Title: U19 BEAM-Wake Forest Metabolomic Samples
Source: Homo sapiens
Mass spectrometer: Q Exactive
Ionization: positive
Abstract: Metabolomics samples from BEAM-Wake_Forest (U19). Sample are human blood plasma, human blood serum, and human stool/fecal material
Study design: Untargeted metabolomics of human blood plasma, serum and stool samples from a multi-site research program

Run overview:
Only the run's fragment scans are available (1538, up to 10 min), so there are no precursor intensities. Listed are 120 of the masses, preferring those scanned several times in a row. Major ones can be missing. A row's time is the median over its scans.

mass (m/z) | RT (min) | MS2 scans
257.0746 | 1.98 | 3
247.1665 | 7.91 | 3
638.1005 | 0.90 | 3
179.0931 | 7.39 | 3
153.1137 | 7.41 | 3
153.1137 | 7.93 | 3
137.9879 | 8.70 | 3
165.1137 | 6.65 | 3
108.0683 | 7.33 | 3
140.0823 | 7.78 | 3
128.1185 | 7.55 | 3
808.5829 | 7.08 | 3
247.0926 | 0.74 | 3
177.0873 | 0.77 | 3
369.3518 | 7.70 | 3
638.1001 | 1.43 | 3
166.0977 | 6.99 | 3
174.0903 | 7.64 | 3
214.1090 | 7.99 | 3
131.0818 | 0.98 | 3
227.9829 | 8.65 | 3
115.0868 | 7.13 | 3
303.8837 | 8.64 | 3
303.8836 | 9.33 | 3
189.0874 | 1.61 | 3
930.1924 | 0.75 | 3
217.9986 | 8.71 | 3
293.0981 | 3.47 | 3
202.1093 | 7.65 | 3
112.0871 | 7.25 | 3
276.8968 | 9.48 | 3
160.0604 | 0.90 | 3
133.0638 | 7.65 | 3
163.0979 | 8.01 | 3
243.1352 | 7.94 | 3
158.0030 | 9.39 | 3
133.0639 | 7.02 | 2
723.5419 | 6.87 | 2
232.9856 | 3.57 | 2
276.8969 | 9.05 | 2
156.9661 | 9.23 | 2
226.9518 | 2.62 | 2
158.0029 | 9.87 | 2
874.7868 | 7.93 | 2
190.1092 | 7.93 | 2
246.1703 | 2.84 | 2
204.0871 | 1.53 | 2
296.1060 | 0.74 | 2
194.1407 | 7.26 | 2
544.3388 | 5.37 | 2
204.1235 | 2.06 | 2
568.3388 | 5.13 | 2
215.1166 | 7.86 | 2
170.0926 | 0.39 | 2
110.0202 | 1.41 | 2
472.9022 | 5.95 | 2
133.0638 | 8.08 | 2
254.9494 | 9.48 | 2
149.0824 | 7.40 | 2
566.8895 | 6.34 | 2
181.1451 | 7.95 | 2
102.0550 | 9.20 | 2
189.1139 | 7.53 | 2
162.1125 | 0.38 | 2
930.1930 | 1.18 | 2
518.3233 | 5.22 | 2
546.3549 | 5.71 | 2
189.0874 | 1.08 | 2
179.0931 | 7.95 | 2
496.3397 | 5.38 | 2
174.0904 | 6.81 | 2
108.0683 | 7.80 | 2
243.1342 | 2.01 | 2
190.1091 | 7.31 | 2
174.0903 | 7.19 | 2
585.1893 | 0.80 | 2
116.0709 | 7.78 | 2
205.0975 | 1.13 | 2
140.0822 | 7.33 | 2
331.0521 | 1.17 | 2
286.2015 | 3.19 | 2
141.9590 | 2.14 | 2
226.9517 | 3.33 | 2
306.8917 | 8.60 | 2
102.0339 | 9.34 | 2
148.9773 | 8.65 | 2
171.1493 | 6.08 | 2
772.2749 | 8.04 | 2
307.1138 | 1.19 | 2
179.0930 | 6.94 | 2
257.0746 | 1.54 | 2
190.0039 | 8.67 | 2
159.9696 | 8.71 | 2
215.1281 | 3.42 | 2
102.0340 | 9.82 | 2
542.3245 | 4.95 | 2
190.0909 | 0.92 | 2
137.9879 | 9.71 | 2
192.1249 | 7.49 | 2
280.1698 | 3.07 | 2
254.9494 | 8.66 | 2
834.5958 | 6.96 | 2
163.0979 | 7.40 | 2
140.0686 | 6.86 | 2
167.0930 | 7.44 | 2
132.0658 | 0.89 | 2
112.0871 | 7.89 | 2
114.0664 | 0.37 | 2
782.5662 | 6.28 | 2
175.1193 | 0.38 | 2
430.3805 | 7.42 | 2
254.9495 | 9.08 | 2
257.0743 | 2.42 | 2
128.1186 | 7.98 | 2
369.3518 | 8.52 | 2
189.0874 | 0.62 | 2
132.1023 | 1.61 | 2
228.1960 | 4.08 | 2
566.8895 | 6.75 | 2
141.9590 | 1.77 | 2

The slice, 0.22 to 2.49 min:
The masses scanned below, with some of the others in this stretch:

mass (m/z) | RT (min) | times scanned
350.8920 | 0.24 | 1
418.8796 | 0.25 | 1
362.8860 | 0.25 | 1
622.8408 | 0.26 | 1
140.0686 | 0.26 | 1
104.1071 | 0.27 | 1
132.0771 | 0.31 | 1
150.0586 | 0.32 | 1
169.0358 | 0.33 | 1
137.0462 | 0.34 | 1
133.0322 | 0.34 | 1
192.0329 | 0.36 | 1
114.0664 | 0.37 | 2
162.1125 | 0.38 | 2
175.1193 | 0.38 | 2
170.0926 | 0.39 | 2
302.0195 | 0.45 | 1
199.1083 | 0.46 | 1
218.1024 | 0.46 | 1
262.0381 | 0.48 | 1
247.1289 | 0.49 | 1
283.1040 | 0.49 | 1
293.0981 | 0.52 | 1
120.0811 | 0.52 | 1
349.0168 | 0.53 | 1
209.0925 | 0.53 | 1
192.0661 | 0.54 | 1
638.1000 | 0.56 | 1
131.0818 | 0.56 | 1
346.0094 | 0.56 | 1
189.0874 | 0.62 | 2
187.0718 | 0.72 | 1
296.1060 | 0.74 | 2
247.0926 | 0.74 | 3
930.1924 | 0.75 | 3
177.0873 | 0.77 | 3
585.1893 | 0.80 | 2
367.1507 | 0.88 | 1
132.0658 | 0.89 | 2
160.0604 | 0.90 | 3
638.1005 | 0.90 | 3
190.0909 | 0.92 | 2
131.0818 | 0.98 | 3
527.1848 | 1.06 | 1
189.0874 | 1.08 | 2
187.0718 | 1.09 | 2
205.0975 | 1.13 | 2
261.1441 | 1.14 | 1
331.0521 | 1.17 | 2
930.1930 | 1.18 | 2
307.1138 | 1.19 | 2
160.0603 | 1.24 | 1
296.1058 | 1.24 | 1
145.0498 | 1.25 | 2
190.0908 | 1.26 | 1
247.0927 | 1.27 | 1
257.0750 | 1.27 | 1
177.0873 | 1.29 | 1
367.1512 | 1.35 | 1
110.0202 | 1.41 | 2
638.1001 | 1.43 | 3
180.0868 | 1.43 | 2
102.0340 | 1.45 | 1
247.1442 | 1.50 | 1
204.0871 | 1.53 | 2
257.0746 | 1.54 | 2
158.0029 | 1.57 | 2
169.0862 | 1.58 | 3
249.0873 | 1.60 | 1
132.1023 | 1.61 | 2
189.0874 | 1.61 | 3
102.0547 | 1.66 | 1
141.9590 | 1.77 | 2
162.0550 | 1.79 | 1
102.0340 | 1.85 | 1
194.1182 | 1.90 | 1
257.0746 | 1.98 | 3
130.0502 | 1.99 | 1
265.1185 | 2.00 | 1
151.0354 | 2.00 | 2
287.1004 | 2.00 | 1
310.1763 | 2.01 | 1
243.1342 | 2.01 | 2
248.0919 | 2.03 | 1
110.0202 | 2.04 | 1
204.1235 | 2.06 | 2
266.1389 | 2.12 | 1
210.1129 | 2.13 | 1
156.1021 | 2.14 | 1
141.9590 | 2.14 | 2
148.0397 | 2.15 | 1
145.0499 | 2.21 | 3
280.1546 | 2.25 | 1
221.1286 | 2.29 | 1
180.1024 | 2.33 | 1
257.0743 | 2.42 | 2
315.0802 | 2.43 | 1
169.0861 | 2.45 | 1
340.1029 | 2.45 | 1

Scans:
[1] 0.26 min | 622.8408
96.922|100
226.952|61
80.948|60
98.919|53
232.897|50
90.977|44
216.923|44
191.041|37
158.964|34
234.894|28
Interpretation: Likely inorganic or metal-containing ion. Confidence 0.65.

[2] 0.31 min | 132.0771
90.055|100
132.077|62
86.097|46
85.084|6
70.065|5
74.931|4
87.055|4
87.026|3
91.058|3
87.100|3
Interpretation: Likely Creatine, CN(CC(=O)O)C(=N)N (C4H9N3O2, [M+H]+). Confidence 0.89. Class: Carboxylic acids and derivatives.
Possible structures for C4H9N3O2 [M+H]+ (probability):
- Creatine, CN(CC(=O)O)C(=N)N (0.89)
- other (0.11)

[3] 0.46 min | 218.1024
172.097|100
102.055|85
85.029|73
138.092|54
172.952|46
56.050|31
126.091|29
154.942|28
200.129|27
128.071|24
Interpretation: Assigned ions: 172.097 C8H14NO3+, 102.055 C4H8NO2+. Likely formula C9H15NO5 ([M+H]+, ion C9H16NO5+). Confidence 0.98.
Possible structures for C9H15NO5 [M+H]+ (probability):
- 2-(butanoylamino)pentanedioic acid, CCCC(=O)NC(CCC(=O)O)C(=O)O (0.14)
- CC(C)C(=O)C(=O)NC(C(=O)O)C(C)O (in silico) (0.07)
- other (0.79)

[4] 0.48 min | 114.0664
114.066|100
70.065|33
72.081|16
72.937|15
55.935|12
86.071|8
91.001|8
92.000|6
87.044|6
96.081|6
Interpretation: Appears at about the same time as scan 2, and the two masses fit one molecule, C4H9N3O2, as [M+H]+ there and [M+H-H2O]+ here. So this ion is probably C4H8N3O+.

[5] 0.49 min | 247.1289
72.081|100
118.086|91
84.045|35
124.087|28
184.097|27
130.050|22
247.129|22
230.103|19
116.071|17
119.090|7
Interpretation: Precursor loses NH3 to 230.103, C5H7NO3 to 118.086. [M+H]+ of C10H18N2O5; best candidate, uncertain: gamma-glutamylvaline, CC(C)C(NC(=O)CCC(N)C(=O)O)C(=O)O. Confidence 0.69. Class: Carboxylic acids and derivatives.
Possible structures for C10H18N2O5 [M+H]+ (probability):
- gamma-glutamylvaline, CC(C)C(NC(=O)CCC(N)C(=O)O)C(=O)O (0.69)
- 2-amino-5-[[(1S)-1-carboxybutyl]amino]-5-oxopentanoic acid, CCCC(NC(=O)CCC(N)C(=O)O)C(=O)O (0.04)
- other (0.27)

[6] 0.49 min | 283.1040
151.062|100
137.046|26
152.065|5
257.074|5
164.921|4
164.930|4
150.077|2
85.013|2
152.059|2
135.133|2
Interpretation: Precursor loses C5H8O4 to 151.062, C6H10O4 to 137.046. Fragment formulas: 151.062 C6H7N4O+, 137.046 C5H5N4O+. Likely formula C11H14N4O5 ([M+H]+, ion C11H15N4O5+). Confidence 0.72.
Possible structures for C11H14N4O5 [M+H]+ (probability):
- 1-Methylinosine, Cn1cnc2c(ncn2C2OC(CO)C(O)C2O)c1=O (0.20)
- 6-O-methylinosine, COc1ncnc2c1ncn2C1OC(CO)C(O)C1O (0.15)
- Cn1cnc(=O)c2ncn(C3OC(CO)C(O)C3O)c21 (0.03)
- dehydrocoformycin, O=C1CNC=Nc2c1ncn2C1OC(CO)C(O)C1O (0.03)
- other (0.59)

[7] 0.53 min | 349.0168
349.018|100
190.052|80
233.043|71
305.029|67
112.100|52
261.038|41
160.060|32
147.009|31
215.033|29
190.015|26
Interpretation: Unknown.

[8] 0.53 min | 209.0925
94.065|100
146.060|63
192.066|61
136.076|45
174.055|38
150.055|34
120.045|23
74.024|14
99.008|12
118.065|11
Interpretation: The precursor loses H3N (ammonia) to 192.066. C10H12N2O3, seen as [M+H]+. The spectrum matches Kynurenine, C(C(=O)c1ccccc1N)C(N)C(=O)O (MSI level 2). Class: Organic oxygen compounds > Organooxygen compounds.

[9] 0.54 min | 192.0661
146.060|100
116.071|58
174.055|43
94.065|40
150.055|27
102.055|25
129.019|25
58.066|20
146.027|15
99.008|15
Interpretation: Appears at about the same time as scan 8, and the two masses fit one molecule, C10H12N2O3, as [M+H]+ there and [M+H-NH3]+ here. So this ion is probably C10H10NO3+.

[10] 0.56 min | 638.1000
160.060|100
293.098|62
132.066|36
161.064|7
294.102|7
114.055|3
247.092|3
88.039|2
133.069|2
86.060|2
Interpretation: By mass alone: 160.060 C6H10NO4+, 132.066 C5H10NO3+.

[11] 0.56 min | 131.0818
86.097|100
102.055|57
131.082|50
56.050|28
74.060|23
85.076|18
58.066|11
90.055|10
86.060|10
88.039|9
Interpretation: Precursor loses CH2O2 to 85.076, C2H5NO2 to 56.050. Assigned ions: 102.055 C4H8NO2+, 74.060 C3H8NO+, 56.050 C3H6N+. Likely formula C5H10N2O2 ([M+H]+, ion C5H11N2O2+). Confidence 0.73. Class: Carboxylic acids and derivatives.

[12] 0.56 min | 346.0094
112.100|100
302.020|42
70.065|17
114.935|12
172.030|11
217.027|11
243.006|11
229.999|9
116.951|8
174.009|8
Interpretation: Precursor loses CO2 to 302.020. By mass alone: 70.065 C4H8N+. Commonly read as 70.065 (proline immonium), though other structures fit.

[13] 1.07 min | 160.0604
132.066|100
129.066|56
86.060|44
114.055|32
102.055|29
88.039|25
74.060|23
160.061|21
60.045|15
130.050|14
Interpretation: Fragment formulas: 132.066 C5H10NO3+, 114.055 C5H8NO2+, 102.055 C4H8NO2+, 88.039 C3H6NO2+, 86.060 C4H8NO+, 74.060 C3H8NO+. Composition C6H10NO4+; not identified further. May be an in-source fragment. Confidence 0.98.

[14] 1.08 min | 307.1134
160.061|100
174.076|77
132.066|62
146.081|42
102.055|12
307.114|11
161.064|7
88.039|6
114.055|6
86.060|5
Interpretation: Fragments: 174.076 C7H12NO4+, 160.061 C6H10NO4+. Likely formula C11H18N2O8 ([M+H]+, ion C11H19N2O8+). Confidence 0.99. Class: Carboxylic acids and derivatives.
Possible structures for C11H18N2O8 [M+H]+ (probability):
- CC(C(=O)O)N(CCN(CC(=O)O)CC(=O)O)CC(=O)O (0.14)
- COC(=O)CN(CCN(CC(=O)O)CC(=O)O)CC(=O)O (in silico) (0.04)
- CC(CN(CC(=O)O)CC(=O)O)N(CC(=O)O)CC(=O)O (0.03)
- other (0.79)

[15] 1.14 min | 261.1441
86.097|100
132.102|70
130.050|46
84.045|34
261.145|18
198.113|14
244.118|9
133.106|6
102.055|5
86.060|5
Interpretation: Fragments: 132.102 C6H14NO2+, 86.097 C5H12N+. Level 2: gamma-Glutamylleucine | C11H20N2O5 | [M+H]+ | CC(C)CC(NC(=O)CCC(N)C(=O)O)C(=O)O A positional isomer or stereoisomer could give the same spectrum. (Organic acids and derivatives / Carboxylic acids and derivatives)

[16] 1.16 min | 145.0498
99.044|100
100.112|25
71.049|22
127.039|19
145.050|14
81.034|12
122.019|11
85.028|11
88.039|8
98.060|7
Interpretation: Assigned product ions: 99.044 C5H7O2+, 71.049 C4H7O+. Composition C6H9O4+; not identified further. Confidence 1.00.

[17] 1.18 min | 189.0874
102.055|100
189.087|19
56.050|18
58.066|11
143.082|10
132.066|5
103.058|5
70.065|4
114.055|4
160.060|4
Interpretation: Fragment formulas: 143.082 C6H11N2O2+, 132.066 C5H10NO3+, 102.055 C4H8NO2+, 70.065 C4H8N+, 58.066 C3H8N+, 56.050 C3H6N+. Composition C7H13N2O4+; not identified further. Confidence 1.00. Class: Carboxylic acids and derivatives. May be an in-source fragment.

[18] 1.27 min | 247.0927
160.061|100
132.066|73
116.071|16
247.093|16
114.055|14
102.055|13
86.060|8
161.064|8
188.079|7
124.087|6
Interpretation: Fragments: 160.061 C6H10NO4+, 132.066 C5H10NO3+, 116.071 C5H10NO2+, 114.055 C5H8NO2+, 102.055 C4H8NO2+, 86.060 C4H8NO+. Composition C9H15N2O6+; not identified further. Confidence 1.00. Class: Carboxylic acids and derivatives.
Possible structures (probability):
- O=C(O)CN(CO)CCN(CC(=O)O)CC(=O)O as [M+H-H2O]+ (0.17)
- C=[N+](CCN(CC(=O)O)CC(=O)O)CC(=O)O as [M]+ (0.06)
- other (0.77)

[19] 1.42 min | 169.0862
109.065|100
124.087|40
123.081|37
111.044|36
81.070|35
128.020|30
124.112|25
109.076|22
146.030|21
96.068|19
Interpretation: Fragment formulas: 123.081 C8H11O+, 109.065 C7H9O+. Likely formula C9H12O3 ([M+H]+, ion C9H13O3+). Confidence 0.90.
Possible structures for C9H12O3 [M+H]+ (probability):
- 3,5-dimethyl-5-(2-oxopropyl)furan-2-one, CC(=O)CC1(C)C=C(C)C(=O)O1 (0.10)
- 3-methyl-2-(3-oxobutyl)-2H-furan-5-one, CC(=O)CCC1OC(=O)C=C1C (0.09)
- CC(=O)CCC1=C(C)COC1=O (in silico) (0.06)
- other (0.75)

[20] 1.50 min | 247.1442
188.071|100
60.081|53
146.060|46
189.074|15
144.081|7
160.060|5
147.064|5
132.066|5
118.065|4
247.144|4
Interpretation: The precursor loses C3H9N (trimethylamine) to 188.071. Marker ions: 60.081 protonated trimethylamine. [M+H]+ of Hypaphorine (C14H18N2O2); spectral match. c1ccc2[nH]cc(CC(C(=O)[O-])[N+](C)(C)C)c2c1. Compound class: Organic acids and derivatives / Carboxylic acids and derivatives.

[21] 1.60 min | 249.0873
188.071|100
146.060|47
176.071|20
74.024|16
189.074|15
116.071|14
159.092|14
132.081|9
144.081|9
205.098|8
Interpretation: Likely formula C12H12N2O4 ([M+H]+, ion C12H13N2O4+). Confidence 0.95.
Possible structures for C12H12N2O4 [M+H]+ (probability):
- 3-(2-amino-2-carboxyethyl)indole-1-carboxylic acid, NC(Cc1cn(C(=O)O)c2ccccc12)C(=O)O (0.35)
- 2-(carboxyamino)-3-(1H-indol-3-yl)propanoic acid, O=C(O)NC(Cc1c[nH]c2ccccc12)C(=O)O (0.14)
- other (0.51)

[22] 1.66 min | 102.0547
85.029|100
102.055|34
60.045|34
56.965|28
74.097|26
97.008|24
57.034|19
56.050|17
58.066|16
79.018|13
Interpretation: Fragment formulas: 85.029 C4H5O2+, 60.045 C2H6NO+, 57.034 C3H5O+, 56.050 C3H6N+. Composition C4H8NO2+; not identified further. May be an in-source fragment. Confidence 0.99.

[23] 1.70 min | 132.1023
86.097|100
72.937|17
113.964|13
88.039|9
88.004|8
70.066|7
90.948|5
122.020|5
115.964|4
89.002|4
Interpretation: Assigned ions: 88.039 C3H6NO2+, 86.097 C5H12N+. Likely formula C6H13NO2 ([M+H]+, ion C6H14NO2+). Confidence 0.96. Class: Carboxylic acids and derivatives.
Possible structures for C6H13NO2 [M+H]+ (probability):
- Leucine, CC(C)CC(N)C(=O)O (0.22)
- Isoleucine, CCC(C)C(N)C(=O)O (0.12)
- Norleucine, CCCCC(N)C(=O)O (0.05)
- other (0.61)

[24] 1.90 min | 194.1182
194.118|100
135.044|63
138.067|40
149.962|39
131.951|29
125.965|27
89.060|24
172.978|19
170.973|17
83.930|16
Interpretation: Precursor loses C3H9N to 135.044. Ion formula probably C11H16NO2+. This scan alone may not settle the call.

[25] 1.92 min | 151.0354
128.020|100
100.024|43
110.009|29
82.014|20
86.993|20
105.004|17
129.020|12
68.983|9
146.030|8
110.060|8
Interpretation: Probably not a sample metabolite as such: magnesium adduct ion, MgC5H7N2O2+. Confidence 0.79.

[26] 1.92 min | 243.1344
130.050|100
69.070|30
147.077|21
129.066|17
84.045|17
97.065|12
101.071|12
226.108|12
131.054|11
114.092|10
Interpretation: Fragment formulas: 147.077 C5H11N2O3+, 130.050 C5H8NO3+, 69.070 C5H9+. Likely formula C11H18N2O4 ([M+H]+, ion C11H19N2O4+). Confidence 0.73. Class: Carboxylic acids and derivatives.

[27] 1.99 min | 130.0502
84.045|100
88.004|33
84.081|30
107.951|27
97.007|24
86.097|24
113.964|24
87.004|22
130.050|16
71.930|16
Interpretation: Precursor loses C3H6 to 88.004, CH2O2 to 84.045. Composition C5H8NO3+; not identified further. May be an in-source fragment. Much of the strong signal is not assigned to this ion.

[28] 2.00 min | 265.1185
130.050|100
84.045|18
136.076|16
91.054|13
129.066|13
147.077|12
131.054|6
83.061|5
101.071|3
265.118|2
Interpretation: Assigned ions: 136.076 C8H10NO+, 130.050 C5H8NO3+, 91.054 C7H7+, 84.045 C4H6NO+. Neutral formula C13H16N2O4 ([M+H]+); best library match Phenylacetylglutamine, SMILES NC(=O)CCC(NC(=O)Cc1ccccc1)C(=O)O. Compound class: Organic acids and derivatives > Carboxylic acids and derivatives.

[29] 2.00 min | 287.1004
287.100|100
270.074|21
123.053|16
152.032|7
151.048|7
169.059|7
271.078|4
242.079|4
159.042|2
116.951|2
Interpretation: Comes out with scan 28, and together they fit one molecule, C13H16N2O4, as [M+H]+ there and [M+Na]+ here. Fragments: 270.074 C13H13NNaO4+, 152.032 C5H7NNaO3+, 151.048 C5H8N2NaO2+, 123.053 C4H8N2NaO+. Putatively Phenylacetylglutamine (C13H16N2O4, [M+Na]+): NC(=O)CCC(NC(=O)Cc1ccccc1)C(=O)O. Class: Organic acids and derivatives / Carboxylic acids and derivatives.

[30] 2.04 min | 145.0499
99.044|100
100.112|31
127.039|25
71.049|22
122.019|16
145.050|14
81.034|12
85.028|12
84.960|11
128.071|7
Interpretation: Assigned ions: 127.039 C6H7O3+, 99.044 C5H7O2+, 85.028 C4H5O2+, 81.034 C5H5O+, 71.049 C4H7O+. Composition C6H9O4+; not identified further. Confidence 1.00.

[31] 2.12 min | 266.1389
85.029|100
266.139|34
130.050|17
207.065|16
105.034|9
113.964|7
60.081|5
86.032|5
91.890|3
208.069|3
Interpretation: Fragment formulas: 207.065 C11H11O4+, 130.050 C5H8NO3+, 85.029 C4H5O2+. Composition C14H20NO4+; not identified further. Confidence 1.00.

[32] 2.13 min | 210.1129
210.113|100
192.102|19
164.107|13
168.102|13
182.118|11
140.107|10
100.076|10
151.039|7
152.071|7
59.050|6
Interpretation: Fragments: 192.102 C11H14NO2+, 182.118 C10H16NO2+, 168.102 C9H14NO2+, 164.107 C10H14NO+. Composition C11H16NO3+; not identified further. Confidence 0.98.

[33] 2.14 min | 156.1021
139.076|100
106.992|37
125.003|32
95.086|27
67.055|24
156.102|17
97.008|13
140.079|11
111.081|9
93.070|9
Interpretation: Fragment formulas: 139.076 C8H11O2+, 95.086 C7H11+. Composition C8H14NO2+; not identified further. Confidence 0.98.

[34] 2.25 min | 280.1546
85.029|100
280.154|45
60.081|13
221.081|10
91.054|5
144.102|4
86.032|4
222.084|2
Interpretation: The precursor loses C3H9N (trimethylamine) to 221.081. Characteristic ions: 85.029 acylcarnitine marker, 60.081 protonated trimethylamine. Level 2: Phenylacetyl-carnitine | C15H22NO4 | [M]+ | C[N+](C)(C)CC(CC(=O)O)OC(=O)Cc1ccccc1

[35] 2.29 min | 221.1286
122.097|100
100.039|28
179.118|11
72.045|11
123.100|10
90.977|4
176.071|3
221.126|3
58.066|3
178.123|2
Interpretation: Assigned product ions: 179.118 C10H15N2O+, 122.097 C8H12N+, 100.039 C4H6NO2+, 72.045 C3H6NO+. Likely formula C12H16N2O2 ([M+H]+, ion C12H17N2O2+). Confidence 0.99. Class: Carboxylic acids and derivatives.

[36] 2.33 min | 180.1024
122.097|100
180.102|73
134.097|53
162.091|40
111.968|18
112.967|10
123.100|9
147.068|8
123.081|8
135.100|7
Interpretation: Fragments: 162.091 C10H12NO+, 134.097 C9H12N+, 122.097 C8H12N+. Likely formula C10H13NO2 ([M+H]+, ion C10H14NO2+). Confidence 0.98. Class: Benzene and substituted derivatives.

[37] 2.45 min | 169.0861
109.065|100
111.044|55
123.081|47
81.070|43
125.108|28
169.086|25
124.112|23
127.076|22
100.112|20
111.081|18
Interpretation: Assigned ions: 123.081 C8H11O+, 111.044 C6H7O2+, 109.065 C7H9O+, 81.070 C6H9+. Likely formula C9H12O3 ([M+H]+, ion C9H13O3+). Confidence 0.90.
Possible structures for C9H12O3 [M+H]+ (probability):
- 3,5-dimethyl-5-(2-oxopropyl)furan-2-one, CC(=O)CC1(C)C=C(C)C(=O)O1 (0.11)
- 3-methyl-2-(3-oxobutyl)-2H-furan-5-one, CC(=O)CCC1OC(=O)C=C1C (0.09)
- 2-(3-oxobutyl)cyclopentane-1,3-dione, CC(=O)CCC1C(=O)CCC1=O (0.04)
- CC(=O)CCC1=C(C)COC1=O (in silico) (0.04)
- other (0.72)

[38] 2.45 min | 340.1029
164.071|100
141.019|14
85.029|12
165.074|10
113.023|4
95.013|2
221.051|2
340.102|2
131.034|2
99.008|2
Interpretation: Fragments: 164.071 C9H10NO2+, 141.019 C6H5O4+, 85.029 C4H5O2+. Likely formula C15H17NO8 ([M+H]+, ion C15H18NO8+). Confidence 0.97. Class: Organooxygen compounds.
Possible structures for C15H17NO8 [M+H]+ (probability):
- O=C1CCc2cc(OC3OC(C(=O)O)C(O)C(O)C3O)ccc2N1 (0.29)
- C=CC(=O)Nc1ccc(OC2OC(C(=O)O)C(O)C(O)C2O)cc1 (0.04)
- 5-Hydroxy-6-methoxyindole glucuronide, COc1cc2[nH]ccc2cc1OC1OC(C(=O)O)C(O)C(O)C1O (0.04)
- other (0.63)

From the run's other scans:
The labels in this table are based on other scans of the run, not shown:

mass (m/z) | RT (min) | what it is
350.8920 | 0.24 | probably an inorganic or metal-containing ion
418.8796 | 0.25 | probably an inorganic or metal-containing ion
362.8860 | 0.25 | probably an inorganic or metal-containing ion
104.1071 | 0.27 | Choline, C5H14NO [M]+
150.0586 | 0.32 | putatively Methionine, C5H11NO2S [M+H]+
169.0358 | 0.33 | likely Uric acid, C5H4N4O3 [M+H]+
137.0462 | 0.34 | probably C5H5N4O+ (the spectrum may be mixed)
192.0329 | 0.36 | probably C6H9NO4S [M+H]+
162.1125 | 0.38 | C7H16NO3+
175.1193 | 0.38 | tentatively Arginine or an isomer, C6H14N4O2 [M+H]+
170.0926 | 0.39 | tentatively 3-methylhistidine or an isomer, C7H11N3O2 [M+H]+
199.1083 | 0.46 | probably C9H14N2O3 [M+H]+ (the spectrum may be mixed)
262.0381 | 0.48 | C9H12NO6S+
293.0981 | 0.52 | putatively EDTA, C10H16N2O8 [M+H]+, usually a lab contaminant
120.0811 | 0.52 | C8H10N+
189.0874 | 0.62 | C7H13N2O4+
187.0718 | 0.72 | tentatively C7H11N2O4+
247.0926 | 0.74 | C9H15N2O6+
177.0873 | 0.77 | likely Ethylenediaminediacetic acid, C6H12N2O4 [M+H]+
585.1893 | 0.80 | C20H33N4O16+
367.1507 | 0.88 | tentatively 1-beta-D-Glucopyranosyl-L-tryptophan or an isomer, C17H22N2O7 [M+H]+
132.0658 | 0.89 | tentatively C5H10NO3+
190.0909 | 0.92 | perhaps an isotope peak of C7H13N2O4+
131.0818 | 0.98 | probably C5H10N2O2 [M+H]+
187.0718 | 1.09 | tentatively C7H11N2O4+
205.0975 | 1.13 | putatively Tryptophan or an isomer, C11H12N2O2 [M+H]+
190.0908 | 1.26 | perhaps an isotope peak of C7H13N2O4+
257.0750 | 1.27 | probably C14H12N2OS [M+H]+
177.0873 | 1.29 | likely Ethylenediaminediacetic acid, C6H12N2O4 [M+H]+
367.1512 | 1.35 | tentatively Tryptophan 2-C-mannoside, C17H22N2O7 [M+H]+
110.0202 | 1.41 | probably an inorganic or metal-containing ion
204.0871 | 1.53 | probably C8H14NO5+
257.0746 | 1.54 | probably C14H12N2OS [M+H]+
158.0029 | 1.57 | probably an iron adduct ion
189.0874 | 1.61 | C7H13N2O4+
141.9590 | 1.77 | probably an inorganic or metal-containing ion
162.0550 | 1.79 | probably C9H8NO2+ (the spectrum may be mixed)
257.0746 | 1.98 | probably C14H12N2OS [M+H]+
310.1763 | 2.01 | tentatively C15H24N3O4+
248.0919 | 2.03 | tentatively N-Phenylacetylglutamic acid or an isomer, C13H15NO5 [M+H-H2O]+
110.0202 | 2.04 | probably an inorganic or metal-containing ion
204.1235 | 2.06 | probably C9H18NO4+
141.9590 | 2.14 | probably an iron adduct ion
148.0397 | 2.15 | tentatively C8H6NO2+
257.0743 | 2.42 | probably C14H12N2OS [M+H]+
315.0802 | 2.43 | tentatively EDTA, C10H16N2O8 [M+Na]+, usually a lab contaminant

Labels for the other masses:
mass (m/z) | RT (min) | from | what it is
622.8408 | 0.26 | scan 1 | probably an inorganic or metal-containing ion
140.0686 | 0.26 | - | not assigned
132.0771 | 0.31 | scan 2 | likely Creatine, C4H9N3O2 [M+H]+
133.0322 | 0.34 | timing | probably [M+H-NH3]+ of the molecule that gives 150.0586 (putatively Methionine)
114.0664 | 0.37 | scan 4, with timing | probably [M+H-H2O]+ of the molecule that gives 132.0771 (likely Creatine)
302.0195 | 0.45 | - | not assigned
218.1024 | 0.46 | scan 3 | probably C9H15NO5 [M+H]+
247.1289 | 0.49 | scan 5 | tentatively gamma-glutamylvaline, C10H18N2O5 [M+H]+
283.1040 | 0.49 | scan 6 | probably C11H14N4O5 [M+H]+
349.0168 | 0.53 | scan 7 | not assigned
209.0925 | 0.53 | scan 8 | putatively Kynurenine, C10H12N2O3 [M+H]+
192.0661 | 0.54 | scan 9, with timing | probably [M+H-NH3]+ of the molecule that gives 209.0925 (putatively Kynurenine)
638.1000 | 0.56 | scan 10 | not assigned
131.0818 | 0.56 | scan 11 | probably C5H10N2O2 [M+H]+
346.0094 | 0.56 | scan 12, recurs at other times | not assigned (perhaps background, or a peak's tail)
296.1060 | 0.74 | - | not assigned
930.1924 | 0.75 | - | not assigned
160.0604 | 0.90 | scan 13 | C6H10NO4+
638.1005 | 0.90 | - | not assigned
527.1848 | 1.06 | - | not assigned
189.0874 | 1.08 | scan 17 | C7H13N2O4+
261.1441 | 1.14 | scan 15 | putatively gamma-Glutamylleucine or an isomer, C11H20N2O5 [M+H]+
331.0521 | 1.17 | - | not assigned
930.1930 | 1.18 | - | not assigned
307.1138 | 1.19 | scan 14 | probably C11H18N2O8 [M+H]+
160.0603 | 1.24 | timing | probably [M+H-NH3]+ of the molecule that gives 177.0873 (likely Ethylenediaminediacetic acid)
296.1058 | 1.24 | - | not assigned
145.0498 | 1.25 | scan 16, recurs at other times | C6H9O4+ (perhaps background, or a peak's tail)
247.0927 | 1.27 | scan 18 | C9H15N2O6+
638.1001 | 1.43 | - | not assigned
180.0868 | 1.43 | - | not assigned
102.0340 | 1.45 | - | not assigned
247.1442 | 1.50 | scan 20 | putatively Hypaphorine, C14H18N2O2 [M+H]+
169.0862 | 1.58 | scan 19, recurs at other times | probably C9H12O3 [M+H]+ (perhaps background, or a peak's tail)
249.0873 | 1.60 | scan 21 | probably C12H12N2O4 [M+H]+
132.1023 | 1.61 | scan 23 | probably C6H13NO2 [M+H]+
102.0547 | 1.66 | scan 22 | C4H8NO2+
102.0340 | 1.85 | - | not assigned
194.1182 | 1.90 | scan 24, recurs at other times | tentatively C11H16NO2+ (perhaps background, or a peak's tail)
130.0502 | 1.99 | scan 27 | probably C5H8NO3+ (the spectrum may be mixed)
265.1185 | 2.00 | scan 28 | putatively Phenylacetylglutamine, C13H16N2O4 [M+H]+
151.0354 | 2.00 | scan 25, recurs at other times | probably a magnesium adduct ion (perhaps background, or a peak's tail)
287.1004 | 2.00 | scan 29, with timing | probably [M+Na]+ of the molecule that gives 265.1185 (putatively Phenylacetylglutamine)
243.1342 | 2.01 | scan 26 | probably C11H18N2O4 [M+H]+
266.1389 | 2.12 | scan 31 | C14H20NO4+
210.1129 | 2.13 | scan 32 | C11H16NO3+
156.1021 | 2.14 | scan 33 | C8H14NO2+
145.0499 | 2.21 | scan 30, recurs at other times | C6H9O4+ (perhaps background, or a peak's tail)
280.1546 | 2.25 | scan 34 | putatively Phenylacetyl-carnitine, C15H22NO4 [M]+
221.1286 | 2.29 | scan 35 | probably C12H16N2O2 [M+H]+
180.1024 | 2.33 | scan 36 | probably C10H13NO2 [M+H]+
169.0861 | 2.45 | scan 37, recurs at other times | probably C9H12O3 [M+H]+ (perhaps background, or a peak's tail)
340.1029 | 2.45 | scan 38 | probably C15H17NO8 [M+H]+

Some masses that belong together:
- At 0.31 min, 2 masses probably come from one molecule, likely Creatine (C4H9N3O2): 132.0771 [M+H]+ and 114.0664 [M+H-H2O]+.
- At 0.32 min, 2 masses probably come from one molecule, putatively Methionine (C5H11NO2S): 150.0586 [M+H]+ and 133.0322 [M+H-NH3]+.
- At 0.53 min, 2 masses probably come from one molecule, putatively Kynurenine (C10H12N2O3): 209.0925 [M+H]+ and 192.0661 [M+H-NH3]+.
- At 1.29 min, 2 masses probably come from one molecule, likely Ethylenediaminediacetic acid (C6H12N2O4): 177.0873 [M+H]+ and 160.0603 [M+H-NH3]+.
- At 2.00 min, 2 masses probably come from one molecule, putatively Phenylacetylglutamine (C13H16N2O4): 265.1185 [M+H]+ and 287.1004 [M+Na]+.